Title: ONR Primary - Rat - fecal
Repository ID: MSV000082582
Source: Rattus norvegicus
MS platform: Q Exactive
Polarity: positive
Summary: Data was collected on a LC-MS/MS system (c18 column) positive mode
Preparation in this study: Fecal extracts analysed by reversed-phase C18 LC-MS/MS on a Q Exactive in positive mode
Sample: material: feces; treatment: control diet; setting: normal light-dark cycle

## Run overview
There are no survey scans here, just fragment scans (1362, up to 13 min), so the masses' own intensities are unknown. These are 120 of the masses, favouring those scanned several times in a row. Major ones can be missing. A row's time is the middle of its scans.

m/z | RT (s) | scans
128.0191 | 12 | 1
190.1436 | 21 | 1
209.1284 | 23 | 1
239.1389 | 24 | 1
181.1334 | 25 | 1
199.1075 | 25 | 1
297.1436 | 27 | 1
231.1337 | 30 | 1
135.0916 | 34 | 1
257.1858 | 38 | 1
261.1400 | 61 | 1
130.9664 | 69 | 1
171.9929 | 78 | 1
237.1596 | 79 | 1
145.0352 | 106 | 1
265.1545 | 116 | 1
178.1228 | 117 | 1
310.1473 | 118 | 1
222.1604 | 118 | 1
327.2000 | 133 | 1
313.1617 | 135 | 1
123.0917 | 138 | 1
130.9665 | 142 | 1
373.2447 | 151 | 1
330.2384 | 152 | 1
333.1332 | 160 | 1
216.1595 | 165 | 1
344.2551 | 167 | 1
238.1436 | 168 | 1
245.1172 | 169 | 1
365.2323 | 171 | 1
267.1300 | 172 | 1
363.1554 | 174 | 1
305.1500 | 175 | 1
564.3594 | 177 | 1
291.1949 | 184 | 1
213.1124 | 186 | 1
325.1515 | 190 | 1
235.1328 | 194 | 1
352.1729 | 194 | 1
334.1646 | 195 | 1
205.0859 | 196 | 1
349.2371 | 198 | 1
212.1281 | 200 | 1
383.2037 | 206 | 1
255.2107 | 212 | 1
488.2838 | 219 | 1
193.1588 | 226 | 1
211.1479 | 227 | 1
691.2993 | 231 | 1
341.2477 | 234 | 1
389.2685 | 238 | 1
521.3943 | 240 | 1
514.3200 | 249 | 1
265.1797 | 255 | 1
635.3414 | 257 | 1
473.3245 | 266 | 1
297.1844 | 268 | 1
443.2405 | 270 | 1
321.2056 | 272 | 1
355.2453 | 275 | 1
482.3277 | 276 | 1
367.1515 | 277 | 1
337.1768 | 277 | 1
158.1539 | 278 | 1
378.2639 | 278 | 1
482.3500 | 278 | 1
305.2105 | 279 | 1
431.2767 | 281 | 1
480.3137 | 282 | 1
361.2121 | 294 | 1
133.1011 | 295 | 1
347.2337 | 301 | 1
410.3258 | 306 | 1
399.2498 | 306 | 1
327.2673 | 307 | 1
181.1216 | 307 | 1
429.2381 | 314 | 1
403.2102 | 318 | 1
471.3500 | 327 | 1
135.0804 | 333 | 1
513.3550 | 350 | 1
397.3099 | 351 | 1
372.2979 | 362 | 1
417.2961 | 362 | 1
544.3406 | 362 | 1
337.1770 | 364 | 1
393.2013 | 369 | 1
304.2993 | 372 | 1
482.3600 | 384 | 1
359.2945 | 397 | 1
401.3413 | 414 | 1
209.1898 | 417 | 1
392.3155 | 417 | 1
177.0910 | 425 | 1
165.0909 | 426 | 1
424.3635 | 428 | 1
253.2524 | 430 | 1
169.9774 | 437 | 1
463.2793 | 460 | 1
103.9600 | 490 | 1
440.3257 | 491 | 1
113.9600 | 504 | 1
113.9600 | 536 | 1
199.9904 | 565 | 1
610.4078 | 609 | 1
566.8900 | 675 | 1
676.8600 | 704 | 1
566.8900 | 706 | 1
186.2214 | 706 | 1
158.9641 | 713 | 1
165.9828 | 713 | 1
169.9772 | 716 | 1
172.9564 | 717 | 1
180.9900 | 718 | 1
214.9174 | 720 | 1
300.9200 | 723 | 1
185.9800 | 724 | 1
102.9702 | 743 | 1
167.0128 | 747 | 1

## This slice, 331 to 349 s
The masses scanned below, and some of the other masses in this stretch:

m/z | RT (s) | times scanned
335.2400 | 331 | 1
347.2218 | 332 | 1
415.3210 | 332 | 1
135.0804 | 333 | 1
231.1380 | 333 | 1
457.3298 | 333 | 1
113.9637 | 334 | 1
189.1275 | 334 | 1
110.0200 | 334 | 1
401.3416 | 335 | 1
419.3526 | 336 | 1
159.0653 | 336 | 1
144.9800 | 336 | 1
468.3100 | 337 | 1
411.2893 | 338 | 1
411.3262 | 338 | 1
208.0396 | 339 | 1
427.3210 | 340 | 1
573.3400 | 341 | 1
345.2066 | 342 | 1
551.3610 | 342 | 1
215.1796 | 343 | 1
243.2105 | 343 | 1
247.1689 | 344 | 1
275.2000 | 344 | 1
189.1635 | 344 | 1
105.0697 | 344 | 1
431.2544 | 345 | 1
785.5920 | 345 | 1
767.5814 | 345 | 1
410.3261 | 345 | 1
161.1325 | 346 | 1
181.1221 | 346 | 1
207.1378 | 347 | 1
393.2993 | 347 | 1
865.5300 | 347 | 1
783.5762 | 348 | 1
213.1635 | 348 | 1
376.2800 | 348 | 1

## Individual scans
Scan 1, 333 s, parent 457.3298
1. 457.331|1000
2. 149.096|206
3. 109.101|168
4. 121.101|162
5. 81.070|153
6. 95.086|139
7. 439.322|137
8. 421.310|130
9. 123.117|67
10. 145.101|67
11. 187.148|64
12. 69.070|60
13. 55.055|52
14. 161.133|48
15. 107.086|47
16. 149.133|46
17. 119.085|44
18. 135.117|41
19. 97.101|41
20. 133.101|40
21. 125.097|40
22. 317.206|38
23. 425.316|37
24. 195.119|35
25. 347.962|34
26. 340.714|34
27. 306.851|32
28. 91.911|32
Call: Tentative composition C29H45O4+. This scan alone may not settle the call. Confidence 0.85.
Fragment ions: 55.055 C4H7+ | 69.070 C5H9+ | 81.070 C6H9+ | 95.086 C7H11+ | 97.101 C7H13+ | 107.086 C8H11+ | 109.101 C8H13+ | 119.085 C9H11+ | 121.101 C9H13+ | 123.117 C9H15+ | 125.097 C8H13O+ | 133.101 C10H13+ | 135.117 C10H15+ | 145.101 C11H13+ | 149.096 C10H13O+ | 149.133 C11H17+ | 161.133 C12H17+ | 187.148 C14H19+ | 421.310 C29H41O2+ (2 H2O lost) | 439.322 C29H43O3+ (H2O lost) | 457.331 C29H45O4+ (precursor)

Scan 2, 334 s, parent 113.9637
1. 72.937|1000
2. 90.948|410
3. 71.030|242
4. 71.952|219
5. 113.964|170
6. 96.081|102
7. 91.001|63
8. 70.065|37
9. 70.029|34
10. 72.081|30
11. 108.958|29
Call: Likely iron adduct ion: FeC2H4NO+. Confidence 0.97.

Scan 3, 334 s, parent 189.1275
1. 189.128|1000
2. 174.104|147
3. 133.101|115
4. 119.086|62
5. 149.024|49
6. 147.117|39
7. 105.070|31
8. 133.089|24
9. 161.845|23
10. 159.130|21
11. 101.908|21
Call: The ion is C13H17O+. Confidence 0.99.
Structure candidates for C13H16O [M+H]+, most likely first: 3,4,5,6,7-pentamethyl-1-benzofuran, Cc1c(C)c(C)c2c(C)coc2c1C (10%) | none of these (90%)
Fragment ions: 105.070 C8H9+ (C5H8O lost) | 119.086 C9H11+ (C4H6O lost) | 133.101 C10H13+ (C3H4O lost) | 147.117 C11H15+ (C2H2O lost) | 174.104 C12H14O+• | 189.128 C13H17O+ (precursor)

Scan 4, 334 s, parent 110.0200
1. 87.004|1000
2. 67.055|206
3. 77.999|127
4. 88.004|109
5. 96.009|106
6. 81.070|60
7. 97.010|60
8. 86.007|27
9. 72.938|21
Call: No annotation.

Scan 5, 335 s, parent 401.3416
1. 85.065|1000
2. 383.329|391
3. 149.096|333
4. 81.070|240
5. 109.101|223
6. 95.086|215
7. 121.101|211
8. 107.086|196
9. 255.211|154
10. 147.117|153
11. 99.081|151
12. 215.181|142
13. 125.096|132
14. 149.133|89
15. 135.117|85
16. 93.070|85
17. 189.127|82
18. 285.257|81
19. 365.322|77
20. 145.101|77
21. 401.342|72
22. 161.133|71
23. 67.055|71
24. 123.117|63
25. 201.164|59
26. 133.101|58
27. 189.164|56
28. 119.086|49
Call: The ion is C27H45O2+. Confidence 1.00. Class: Steroids and steroid derivatives.
Structure candidates for C27H44O2 [M+H]+, most likely first: CC(=CO)CCC1OC2CC3C4CCC5CCCCC5(C)C4CCC3(C)C2C1C (16%) | CC(C)=CCC(O)C(C)C1CCC2C3CC=C4CC(O)CCC4(C)C3CCC12C (7%) | CC(COC1CCCCO1)C1CCC2C3CC=C4CCCCC4(C)C3CCC12C (3%) | none of these (74%)
Fragment ions: 67.055 C5H7+ | 81.070 C6H9+ | 85.065 C5H9O+ | 93.070 C7H9+ | 95.086 C7H11+ | 99.081 C6H11O+ | 107.086 C8H11+ | 109.101 C8H13+ | 119.086 C9H11+ | 121.101 C9H13+ | 123.117 C9H15+ | 125.096 C8H13O+ | 133.101 C10H13+ | 135.117 C10H15+ | 145.101 C11H13+ | 147.117 C11H15+ | 149.096 C10H13O+ | 149.133 C11H17+ | 161.133 C12H17+ | 189.127 C13H17O+ | 189.164 C14H21+ | 201.164 C15H21+ | 255.211 C19H27+ | 365.322 C27H41+ (2 H2O lost) | 401.342 C27H45O2+ (precursor)

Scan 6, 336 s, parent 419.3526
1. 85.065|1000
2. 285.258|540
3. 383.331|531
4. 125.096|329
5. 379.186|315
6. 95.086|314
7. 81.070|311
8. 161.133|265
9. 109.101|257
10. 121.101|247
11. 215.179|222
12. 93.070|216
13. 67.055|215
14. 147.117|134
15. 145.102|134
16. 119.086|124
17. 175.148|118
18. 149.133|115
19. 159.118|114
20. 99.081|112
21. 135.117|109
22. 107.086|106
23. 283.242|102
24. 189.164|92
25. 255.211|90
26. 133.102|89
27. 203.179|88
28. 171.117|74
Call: The ion is C27H47O3+. Confidence 1.00. Class: Steroids and steroid derivatives.
Fragment ions: 67.055 C5H7+ | 81.070 C6H9+ | 85.065 C5H9O+ | 93.070 C7H9+ | 95.086 C7H11+ | 99.081 C6H11O+ | 107.086 C8H11+ | 109.101 C8H13+ | 119.086 C9H11+ | 121.101 C9H13+ | 125.096 C8H13O+ | 133.102 C10H13+ | 135.117 C10H15+ | 145.102 C11H13+ | 147.117 C11H15+ | 149.133 C11H17+ | 159.118 C12H15+ | 161.133 C12H17+ | 171.117 C13H15+ | 175.148 C13H19+ | 189.164 C14H21+ | 203.179 C15H23+ | 215.179 C16H23+ | 285.258 C21H33+ | 383.331 C27H43O+ (2 H2O lost)

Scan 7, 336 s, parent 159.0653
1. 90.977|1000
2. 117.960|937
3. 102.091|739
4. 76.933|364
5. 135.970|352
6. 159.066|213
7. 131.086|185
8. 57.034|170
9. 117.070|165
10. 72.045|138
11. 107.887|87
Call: Tentative composition C7H11O4+.

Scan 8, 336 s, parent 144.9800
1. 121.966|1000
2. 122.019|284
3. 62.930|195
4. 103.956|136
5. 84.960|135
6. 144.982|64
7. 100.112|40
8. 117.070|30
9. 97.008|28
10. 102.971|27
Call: Likely inorganic or metal-containing ion. Confidence 0.80.

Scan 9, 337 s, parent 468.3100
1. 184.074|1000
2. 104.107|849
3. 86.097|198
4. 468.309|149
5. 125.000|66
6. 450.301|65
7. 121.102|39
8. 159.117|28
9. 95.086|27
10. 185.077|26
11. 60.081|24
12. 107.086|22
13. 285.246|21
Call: LPC 14:0, C22H47NO7P, [M]+ (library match).
Fragment ions: 60.081 C3H10N+ | 86.097 C5H12N+ | 104.107 C5H14NO+ | 125.000 C2H6O4P+ | 184.074 C5H15NO4P+ | 468.309 C22H47NO7P+ (precursor)

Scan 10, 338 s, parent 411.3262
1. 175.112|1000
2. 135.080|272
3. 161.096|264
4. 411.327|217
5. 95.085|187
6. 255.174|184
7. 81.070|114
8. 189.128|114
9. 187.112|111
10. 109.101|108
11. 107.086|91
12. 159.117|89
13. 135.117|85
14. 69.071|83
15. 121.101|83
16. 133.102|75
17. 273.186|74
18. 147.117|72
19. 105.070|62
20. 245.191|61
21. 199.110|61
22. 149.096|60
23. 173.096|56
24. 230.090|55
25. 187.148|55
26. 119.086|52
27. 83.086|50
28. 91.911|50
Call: The ion is C28H43O2+. Confidence 1.00. Class: Prenol lipids.
Fragment ions: 69.071 C5H9+ | 81.070 C6H9+ | 83.086 C6H11+ | 95.085 C7H11+ | 105.070 C8H9+ | 107.086 C8H11+ | 109.101 C8H13+ | 119.086 C9H11+ | 121.101 C9H13+ | 133.102 C10H13+ | 135.080 C9H11O+ | 135.117 C10H15+ | 147.117 C11H15+ | 149.096 C10H13O+ | 159.117 C12H15+ | 161.096 C11H13O+ | 173.096 C12H13O+ | 175.112 C12H15O+ | 187.112 C13H15O+ | 187.148 C14H19+ | 189.128 C13H17O+ | 245.191 C17H25O+ | 255.174 C18H23O+ | 273.186 C18H25O2+ | 411.327 C28H43O2+ (precursor)

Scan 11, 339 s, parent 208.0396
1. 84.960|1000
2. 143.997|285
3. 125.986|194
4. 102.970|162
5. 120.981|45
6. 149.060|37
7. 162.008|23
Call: Likely calcium adduct ion: CaC7H10N3O2+. Confidence 0.80.

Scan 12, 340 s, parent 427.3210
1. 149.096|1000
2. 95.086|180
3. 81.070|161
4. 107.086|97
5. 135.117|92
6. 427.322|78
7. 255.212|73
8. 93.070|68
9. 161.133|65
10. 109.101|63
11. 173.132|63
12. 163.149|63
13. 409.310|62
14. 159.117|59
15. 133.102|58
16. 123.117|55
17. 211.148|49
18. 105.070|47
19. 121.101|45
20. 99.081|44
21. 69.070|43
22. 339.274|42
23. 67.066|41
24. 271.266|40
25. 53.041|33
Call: The ion is C28H43O3+. Confidence 1.00.
Fragment ions: 69.070 C5H9+ | 81.070 C6H9+ | 93.070 C7H9+ | 95.086 C7H11+ | 99.081 C6H11O+ | 105.070 C8H9+ | 107.086 C8H11+ | 109.101 C8H13+ | 121.101 C9H13+ | 123.117 C9H15+ | 133.102 C10H13+ | 135.117 C10H15+ | 149.096 C10H13O+ | 159.117 C12H15+ | 161.133 C12H17+ | 163.149 C12H19+ | 173.132 C13H17+ | 211.148 C16H19+ | 255.212 C19H27+ | 409.310 C28H41O2+ (H2O lost) | 427.322 C28H43O3+ (precursor)

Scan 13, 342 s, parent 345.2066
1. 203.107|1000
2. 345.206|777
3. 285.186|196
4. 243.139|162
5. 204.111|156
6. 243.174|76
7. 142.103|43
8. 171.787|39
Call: Likely formula C21H28O4 ([M+H]+, ion C21H29O4+). Confidence 0.97. Class: Prenol lipids.
Structure candidates for C21H28O4 [M+H]+, most likely first: COC(=O)C1(C)CCCC2(C)c3cc(O)c(C(C)C)cc3C(=O)CC12 (13%) | COC(=O)C1(C)CCCC2(C)c3cc(OC)c(C(C)=O)cc3CCC12 (10%) | COC(=O)C1(C)CCCC2(C)c3ccc(C(C)C)cc3OC(=O)CC12 (5%) | none of these (72%)
Fragment ions: 203.107 C13H15O2+ | 243.139 C16H19O2+ | 243.174 C17H23O+ | 285.186 C19H25O2+ (C2H4O2 lost) | 345.206 C21H29O4+ (precursor)

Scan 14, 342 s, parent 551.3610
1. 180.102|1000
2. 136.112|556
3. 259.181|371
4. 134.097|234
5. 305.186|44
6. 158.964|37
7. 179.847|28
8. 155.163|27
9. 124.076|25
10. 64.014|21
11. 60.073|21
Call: Ranked ion formulas (unconfirmed): C30H52N2O5P+, score 0.76. If right, neutral C30H51N2O5P, [M+H]+. If C30H52N2O5P+: fragments: 259.181 C16H23N2O+, 180.102 C10H14NO2+, 136.112 C9H14N+, 134.097 C9H12N+.

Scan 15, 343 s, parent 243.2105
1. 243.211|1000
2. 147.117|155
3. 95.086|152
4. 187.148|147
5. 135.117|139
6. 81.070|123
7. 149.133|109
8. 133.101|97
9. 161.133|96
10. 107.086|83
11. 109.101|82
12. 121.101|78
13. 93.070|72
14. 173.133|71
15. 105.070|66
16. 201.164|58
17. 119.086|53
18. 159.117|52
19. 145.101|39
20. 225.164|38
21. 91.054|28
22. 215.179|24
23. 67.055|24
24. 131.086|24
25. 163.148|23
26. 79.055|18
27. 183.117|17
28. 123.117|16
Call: The ion is C18H27+. Confidence 1.00.
Fragment ions: 67.055 C5H7+ | 79.055 C6H7+ | 81.070 C6H9+ | 91.054 C7H7+ | 93.070 C7H9+ | 95.086 C7H11+ | 105.070 C8H9+ | 107.086 C8H11+ | 109.101 C8H13+ | 119.086 C9H11+ | 121.101 C9H13+ | 123.117 C9H15+ | 131.086 C10H11+ | 133.101 C10H13+ | 135.117 C10H15+ | 145.101 C11H13+ (C7H14 lost) | 147.117 C11H15+ (C7H12 lost) | 149.133 C11H17+ (C7H10 lost) | 159.117 C12H15+ (C6H12 lost) | 161.133 C12H17+ (C6H10 lost) | 163.148 C12H19+ (C6H8 lost) | 173.133 C13H17+ (C5H10 lost) | 187.148 C14H19+ (C4H8 lost) | 201.164 C15H21+ (C3H6 lost) | 215.179 C16H23+ (C2H4 lost) | 243.211 C18H27+ (precursor)

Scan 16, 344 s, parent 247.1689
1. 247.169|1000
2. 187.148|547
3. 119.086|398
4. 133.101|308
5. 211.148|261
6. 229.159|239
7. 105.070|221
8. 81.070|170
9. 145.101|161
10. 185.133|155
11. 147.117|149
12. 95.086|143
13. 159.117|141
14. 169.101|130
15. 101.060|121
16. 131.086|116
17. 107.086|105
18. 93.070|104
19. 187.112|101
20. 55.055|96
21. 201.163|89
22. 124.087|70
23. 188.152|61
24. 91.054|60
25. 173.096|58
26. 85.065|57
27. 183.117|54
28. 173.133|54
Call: The ion is C16H23O2+. Confidence 1.00.
Fragment ions: 55.055 C4H7+ | 81.070 C6H9+ | 85.065 C5H9O+ | 91.054 C7H7+ | 93.070 C7H9+ | 95.086 C7H11+ | 101.060 C5H9O2+ | 105.070 C8H9+ | 107.086 C8H11+ | 119.086 C9H11+ | 131.086 C10H11+ | 133.101 C10H13+ | 145.101 C11H13+ | 147.117 C11H15+ | 159.117 C12H15+ (C4H8O2 lost) | 169.101 C13H13+ | 173.096 C12H13O+ (C4H10O lost) | 173.133 C13H17+ (C3H6O2 lost) | 183.117 C14H15+ | 185.133 C14H17+ (C2H6O2 lost) | 187.112 C13H15O+ (C3H8O lost) | 187.148 C14H19+ (C2H4O2 lost) | 201.163 C15H21+ (CH2O2 lost) | 211.148 C16H19+ (2 H2O lost) | 229.159 C16H21O+ (H2O lost) | 247.169 C16H23O2+ (precursor)

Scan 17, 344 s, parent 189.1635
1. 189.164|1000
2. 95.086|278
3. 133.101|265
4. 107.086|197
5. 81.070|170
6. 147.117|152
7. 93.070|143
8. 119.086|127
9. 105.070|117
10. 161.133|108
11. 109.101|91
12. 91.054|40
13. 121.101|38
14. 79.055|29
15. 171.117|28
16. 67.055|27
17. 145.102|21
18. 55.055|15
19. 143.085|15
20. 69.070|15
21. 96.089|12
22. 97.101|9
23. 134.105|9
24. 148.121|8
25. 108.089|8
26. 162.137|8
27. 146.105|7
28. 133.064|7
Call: The ion is C14H21+. Confidence 1.00.
Fragment ions: 55.055 C4H7+ | 67.055 C5H7+ | 69.070 C5H9+ | 79.055 C6H7+ | 81.070 C6H9+ | 91.054 C7H7+ (C7H14 lost) | 93.070 C7H9+ (C7H12 lost) | 95.086 C7H11+ (C7H10 lost) | 105.070 C8H9+ (C6H12 lost) | 107.086 C8H11+ (C6H10 lost) | 109.101 C8H13+ (C6H8 lost) | 119.086 C9H11+ (C5H10 lost) | 121.101 C9H13+ (C5H8 lost) | 133.101 C10H13+ (C4H8 lost) | 145.102 C11H13+ (C3H8 lost) | 147.117 C11H15+ (C3H6 lost) | 161.133 C12H17+ (C2H4 lost) | 189.164 C14H21+ (precursor)

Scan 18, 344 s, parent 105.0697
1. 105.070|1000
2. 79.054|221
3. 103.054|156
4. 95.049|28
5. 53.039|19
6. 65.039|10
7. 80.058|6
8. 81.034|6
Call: The ion is C8H9+. Confidence 1.00.
Fragment ions: 53.039 C4H5+ (C4H4 lost) | 65.039 C5H5+ (C3H4 lost) | 79.054 C6H7+ (C2H2 lost) | 105.070 C8H9+ (precursor)

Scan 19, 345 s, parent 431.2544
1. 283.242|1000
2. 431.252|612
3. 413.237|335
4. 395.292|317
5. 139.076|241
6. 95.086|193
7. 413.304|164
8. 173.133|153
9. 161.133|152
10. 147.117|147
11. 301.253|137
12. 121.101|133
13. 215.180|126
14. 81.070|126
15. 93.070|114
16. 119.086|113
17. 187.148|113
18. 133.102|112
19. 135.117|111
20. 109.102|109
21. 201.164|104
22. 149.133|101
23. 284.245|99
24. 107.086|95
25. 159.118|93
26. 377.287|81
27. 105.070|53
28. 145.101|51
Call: Low-mass fragments fit 173.133 C13H17+, 161.133 C12H17+, 159.118 C12H15+, 149.133 C11H17+, 147.117 C11H15+, 139.076 C8H11O2+, 135.117 C10H15+, 133.102 C10H13+, 121.101 C9H13+, 119.086 C9H11+, 109.102 C8H13+, 107.086 C8H11+, 105.070 C8H9+, 95.086 C7H11+, 93.070 C7H9+, 81.070 C6H9+.

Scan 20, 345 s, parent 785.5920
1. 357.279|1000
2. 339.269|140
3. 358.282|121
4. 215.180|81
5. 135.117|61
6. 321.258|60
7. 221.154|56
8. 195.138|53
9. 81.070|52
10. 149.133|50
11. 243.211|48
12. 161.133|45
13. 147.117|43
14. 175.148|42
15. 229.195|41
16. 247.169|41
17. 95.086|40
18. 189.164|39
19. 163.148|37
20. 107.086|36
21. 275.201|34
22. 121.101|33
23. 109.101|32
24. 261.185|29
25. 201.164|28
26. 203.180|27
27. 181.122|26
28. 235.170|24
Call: The ion is C48H81O8+. Confidence 1.00.
Fragment ions: 81.070 C6H9+ | 135.117 C10H15+ | 147.117 C11H15+ | 149.133 C11H17+ | 161.133 C12H17+ | 175.148 C13H19+ | 195.138 C12H19O2+ | 215.180 C16H23+ | 221.154 C14H21O2+ | 229.195 C17H25+ | 243.211 C18H27+ | 247.169 C16H23O2+ | 321.258 C24H33+ | 339.269 C24H35O+ | 357.279 C24H37O2+

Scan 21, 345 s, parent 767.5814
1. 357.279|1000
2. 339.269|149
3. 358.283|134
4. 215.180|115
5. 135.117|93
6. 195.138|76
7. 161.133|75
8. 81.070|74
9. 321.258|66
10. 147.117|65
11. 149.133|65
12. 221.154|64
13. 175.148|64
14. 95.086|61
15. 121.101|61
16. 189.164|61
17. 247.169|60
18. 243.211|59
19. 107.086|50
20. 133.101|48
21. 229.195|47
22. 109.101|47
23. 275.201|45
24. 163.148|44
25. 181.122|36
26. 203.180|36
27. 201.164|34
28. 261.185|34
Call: [M+H]+ of C48H78O7; a weak lead is CC(CCC(=O)OC1CCC2(C)C(CCC3C2CC(O)C2(C)C(C(C)CCC(=O)O)CCC32)C1)C1CCC2C3CCC4CC(O)CCC4(C)C3CC(O)C12C or something close to it. Confidence 0.51. Class: Steroids and steroid derivatives.
Fragment ions: 81.070 C6H9+ | 95.086 C7H11+ | 107.086 C8H11+ | 109.101 C8H13+ | 121.101 C9H13+ | 133.101 C10H13+ | 135.117 C10H15+ | 147.117 C11H15+ | 149.133 C11H17+ | 161.133 C12H17+ | 163.148 C12H19+ | 175.148 C13H19+ | 189.164 C14H21+ | 195.138 C12H19O2+ | 215.180 C16H23+ | 221.154 C14H21O2+ | 229.195 C17H25+ | 243.211 C18H27+ | 247.169 C16H23O2+ | 275.201 C18H27O2+ | 321.258 C24H33+ | 339.269 C24H35O+ | 357.279 C24H37O2+

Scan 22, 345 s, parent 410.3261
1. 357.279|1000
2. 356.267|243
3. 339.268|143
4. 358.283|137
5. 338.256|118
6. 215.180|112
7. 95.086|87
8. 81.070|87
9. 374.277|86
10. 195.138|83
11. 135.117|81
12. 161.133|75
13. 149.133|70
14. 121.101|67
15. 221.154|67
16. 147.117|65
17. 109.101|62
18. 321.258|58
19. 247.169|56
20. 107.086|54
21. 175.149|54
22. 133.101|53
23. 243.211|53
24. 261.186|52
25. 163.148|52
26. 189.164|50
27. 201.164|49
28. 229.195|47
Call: Level 3: C24H40O4 | [M+NH4]+ | Deoxycholic acid or isomer | C(CC(C)C1CCC2C3CCC4CC(O)CCC4(C)C3CC(O)C12C)C(=O)O Could also be ChenoDeoxyCholic acid (CC(CCC(=O)O)C1CCC2C3C(O)CC4CC(O)CCC4(C)C3CCC12C). Belongs to Lipids and lipid-like molecules > Steroids and steroid derivatives.
Fragment ions: 81.070 C6H9+ | 95.086 C7H11+ | 107.086 C8H11+ | 109.101 C8H13+ | 121.101 C9H13+ | 133.101 C10H13+ | 135.117 C10H15+ | 147.117 C11H15+ | 149.133 C11H17+ | 161.133 C12H17+ | 163.148 C12H19+ | 175.149 C13H19+ | 189.164 C14H21+ | 195.138 C12H19O2+ | 201.164 C15H21+ | 215.180 C16H23+ | 221.154 C14H21O2+ | 321.258 C24H33+ | 339.268 C24H35O+ | 357.279 C24H37O2+ (2 H2O + NH3 lost)

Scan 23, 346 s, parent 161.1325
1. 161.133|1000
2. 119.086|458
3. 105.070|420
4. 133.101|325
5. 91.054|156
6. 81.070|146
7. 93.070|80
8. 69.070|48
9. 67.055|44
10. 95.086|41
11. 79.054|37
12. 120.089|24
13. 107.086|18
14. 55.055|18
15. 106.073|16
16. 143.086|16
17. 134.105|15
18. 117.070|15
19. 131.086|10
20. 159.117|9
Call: The ion is C12H17+. Confidence 0.99.
Fragment ions: 67.055 C5H7+ (C7H10 lost) | 69.070 C5H9+ (C7H8 lost) | 79.054 C6H7+ (C6H10 lost) | 81.070 C6H9+ (C6H8 lost) | 91.054 C7H7+ (C5H10 lost) | 93.070 C7H9+ (C5H8 lost) | 95.086 C7H11+ (C5H6 lost) | 105.070 C8H9+ (C4H8 lost) | 107.086 C8H11+ (C4H6 lost) | 119.086 C9H11+ (C3H6 lost) | 133.101 C10H13+ (C2H4 lost) | 161.133 C12H17+ (precursor)

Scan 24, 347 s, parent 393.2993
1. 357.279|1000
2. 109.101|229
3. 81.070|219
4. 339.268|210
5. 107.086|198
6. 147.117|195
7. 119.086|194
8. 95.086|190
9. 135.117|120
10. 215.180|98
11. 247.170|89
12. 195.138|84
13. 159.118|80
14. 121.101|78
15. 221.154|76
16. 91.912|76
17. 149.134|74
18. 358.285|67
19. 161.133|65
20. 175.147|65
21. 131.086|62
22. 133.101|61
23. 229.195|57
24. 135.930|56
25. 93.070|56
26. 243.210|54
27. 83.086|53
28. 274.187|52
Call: Appears at about the same time as scan 22, and together they fit one molecule, C24H40O4, as [M+NH4]+ there and [M+H]+ here. [M+H]+ of C24H40O4; a weak lead is Deoxycholic acid, CC(CCC(=O)O)C1CCC2C3CCC4CC(O)CCC4(C)C3CC(O)C12C or something close to it. Confidence 0.67. Class: Steroids and steroid derivatives.
Structure candidates for C24H40O4 [M+H]+, most likely first: Deoxycholic acid, CC(CCC(=O)O)C1CCC2C3CCC4CC(O)CCC4(C)C3CC(O)C12C (37%) | Hyodeoxycholic acid, CC(CCC(=O)O)C1CCC2C3CC(O)C4CC(O)CCC4(C)C3CCC12C (11%) | ChenoDeoxyCholic acid, CC(CCC(=O)O)C1CCC2C3C(O)CC4CC(O)CCC4(C)C3CCC12C (11%) | CC(CCC(=O)O)C1CCC2C3CCC4CC(O)CCC4(C)C3C(O)CC12C (4%) | none of these (37%)
Fragment ions: 81.070 C6H9+ | 83.086 C6H11+ | 93.070 C7H9+ | 95.086 C7H11+ | 107.086 C8H11+ | 109.101 C8H13+ | 119.086 C9H11+ | 121.101 C9H13+ | 131.086 C10H11+ | 133.101 C10H13+ | 135.117 C10H15+ | 147.117 C11H15+ | 149.134 C11H17+ | 159.118 C12H15+ | 161.133 C12H17+ | 175.147 C13H19+ | 195.138 C12H19O2+ | 215.180 C16H23+ | 221.154 C14H21O2+ | 229.195 C17H25+ | 247.170 C16H23O2+ | 339.268 C24H35O+ (3 H2O lost) | 357.279 C24H37O2+ (2 H2O lost)

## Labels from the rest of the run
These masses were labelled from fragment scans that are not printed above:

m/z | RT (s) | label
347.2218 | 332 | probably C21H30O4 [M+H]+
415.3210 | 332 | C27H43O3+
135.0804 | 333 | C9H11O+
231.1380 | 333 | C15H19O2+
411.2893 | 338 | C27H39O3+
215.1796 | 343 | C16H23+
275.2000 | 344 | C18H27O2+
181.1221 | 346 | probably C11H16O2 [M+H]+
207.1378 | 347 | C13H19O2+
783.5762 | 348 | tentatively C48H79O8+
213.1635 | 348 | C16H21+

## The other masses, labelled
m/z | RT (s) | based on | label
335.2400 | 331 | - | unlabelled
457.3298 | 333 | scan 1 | tentatively C29H45O4+
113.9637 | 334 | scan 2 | probably an iron adduct ion
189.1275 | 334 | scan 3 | C13H17O+
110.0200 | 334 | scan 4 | unlabelled
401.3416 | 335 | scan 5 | C27H45O2+
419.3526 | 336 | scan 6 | C27H47O3+
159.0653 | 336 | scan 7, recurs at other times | tentatively C7H11O4+ (perhaps background, or a peak's tail)
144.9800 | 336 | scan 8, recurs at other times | probably an inorganic or metal-containing ion (perhaps background, or a peak's tail)
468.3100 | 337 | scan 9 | putatively LPC 14:0, C22H47NO7P [M]+
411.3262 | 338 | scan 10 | C28H43O2+
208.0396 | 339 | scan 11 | probably a calcium adduct ion
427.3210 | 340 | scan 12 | C28H43O3+
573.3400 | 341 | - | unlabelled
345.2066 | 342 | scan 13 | probably C21H28O4 [M+H]+
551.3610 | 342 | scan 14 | unlabelled
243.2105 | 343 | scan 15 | C18H27+
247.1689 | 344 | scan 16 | C16H23O2+
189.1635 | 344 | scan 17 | C14H21+
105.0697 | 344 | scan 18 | C8H9+
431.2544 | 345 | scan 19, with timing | probably [M+K]+ of the molecule that gives 393.2993 (tentatively Deoxycholic acid or an isomer)
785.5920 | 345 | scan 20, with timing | probably [2M+H]+ of the molecule that gives 393.2993 (tentatively Deoxycholic acid or an isomer)
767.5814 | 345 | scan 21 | tentatively CC(CCC(=O)OC1CCC2(C)C(CCC3C2CC(O)C2(C)C(C(C)CCC(=O)O)CCC32)C1)C1CCC2C3CCC4CC(O)CCC4(C)C3CC(O)C12C or an isomer, C48H78O7 [M+H]+
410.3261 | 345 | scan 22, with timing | probably [M+NH4]+ of the molecule that gives 393.2993 (tentatively Deoxycholic acid or an isomer)
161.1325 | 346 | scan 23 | C12H17+
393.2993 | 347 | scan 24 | tentatively Deoxycholic acid or an isomer, C24H40O4 [M+H]+
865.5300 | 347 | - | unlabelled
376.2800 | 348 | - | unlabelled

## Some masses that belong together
- At 347 s, 4 masses probably come from one molecule, tentatively Deoxycholic acid or an isomer (C24H40O4): 393.2993 [M+H]+, 410.3261 [M+NH4]+, 431.2544 [M+K]+ and 785.5920 [2M+H]+.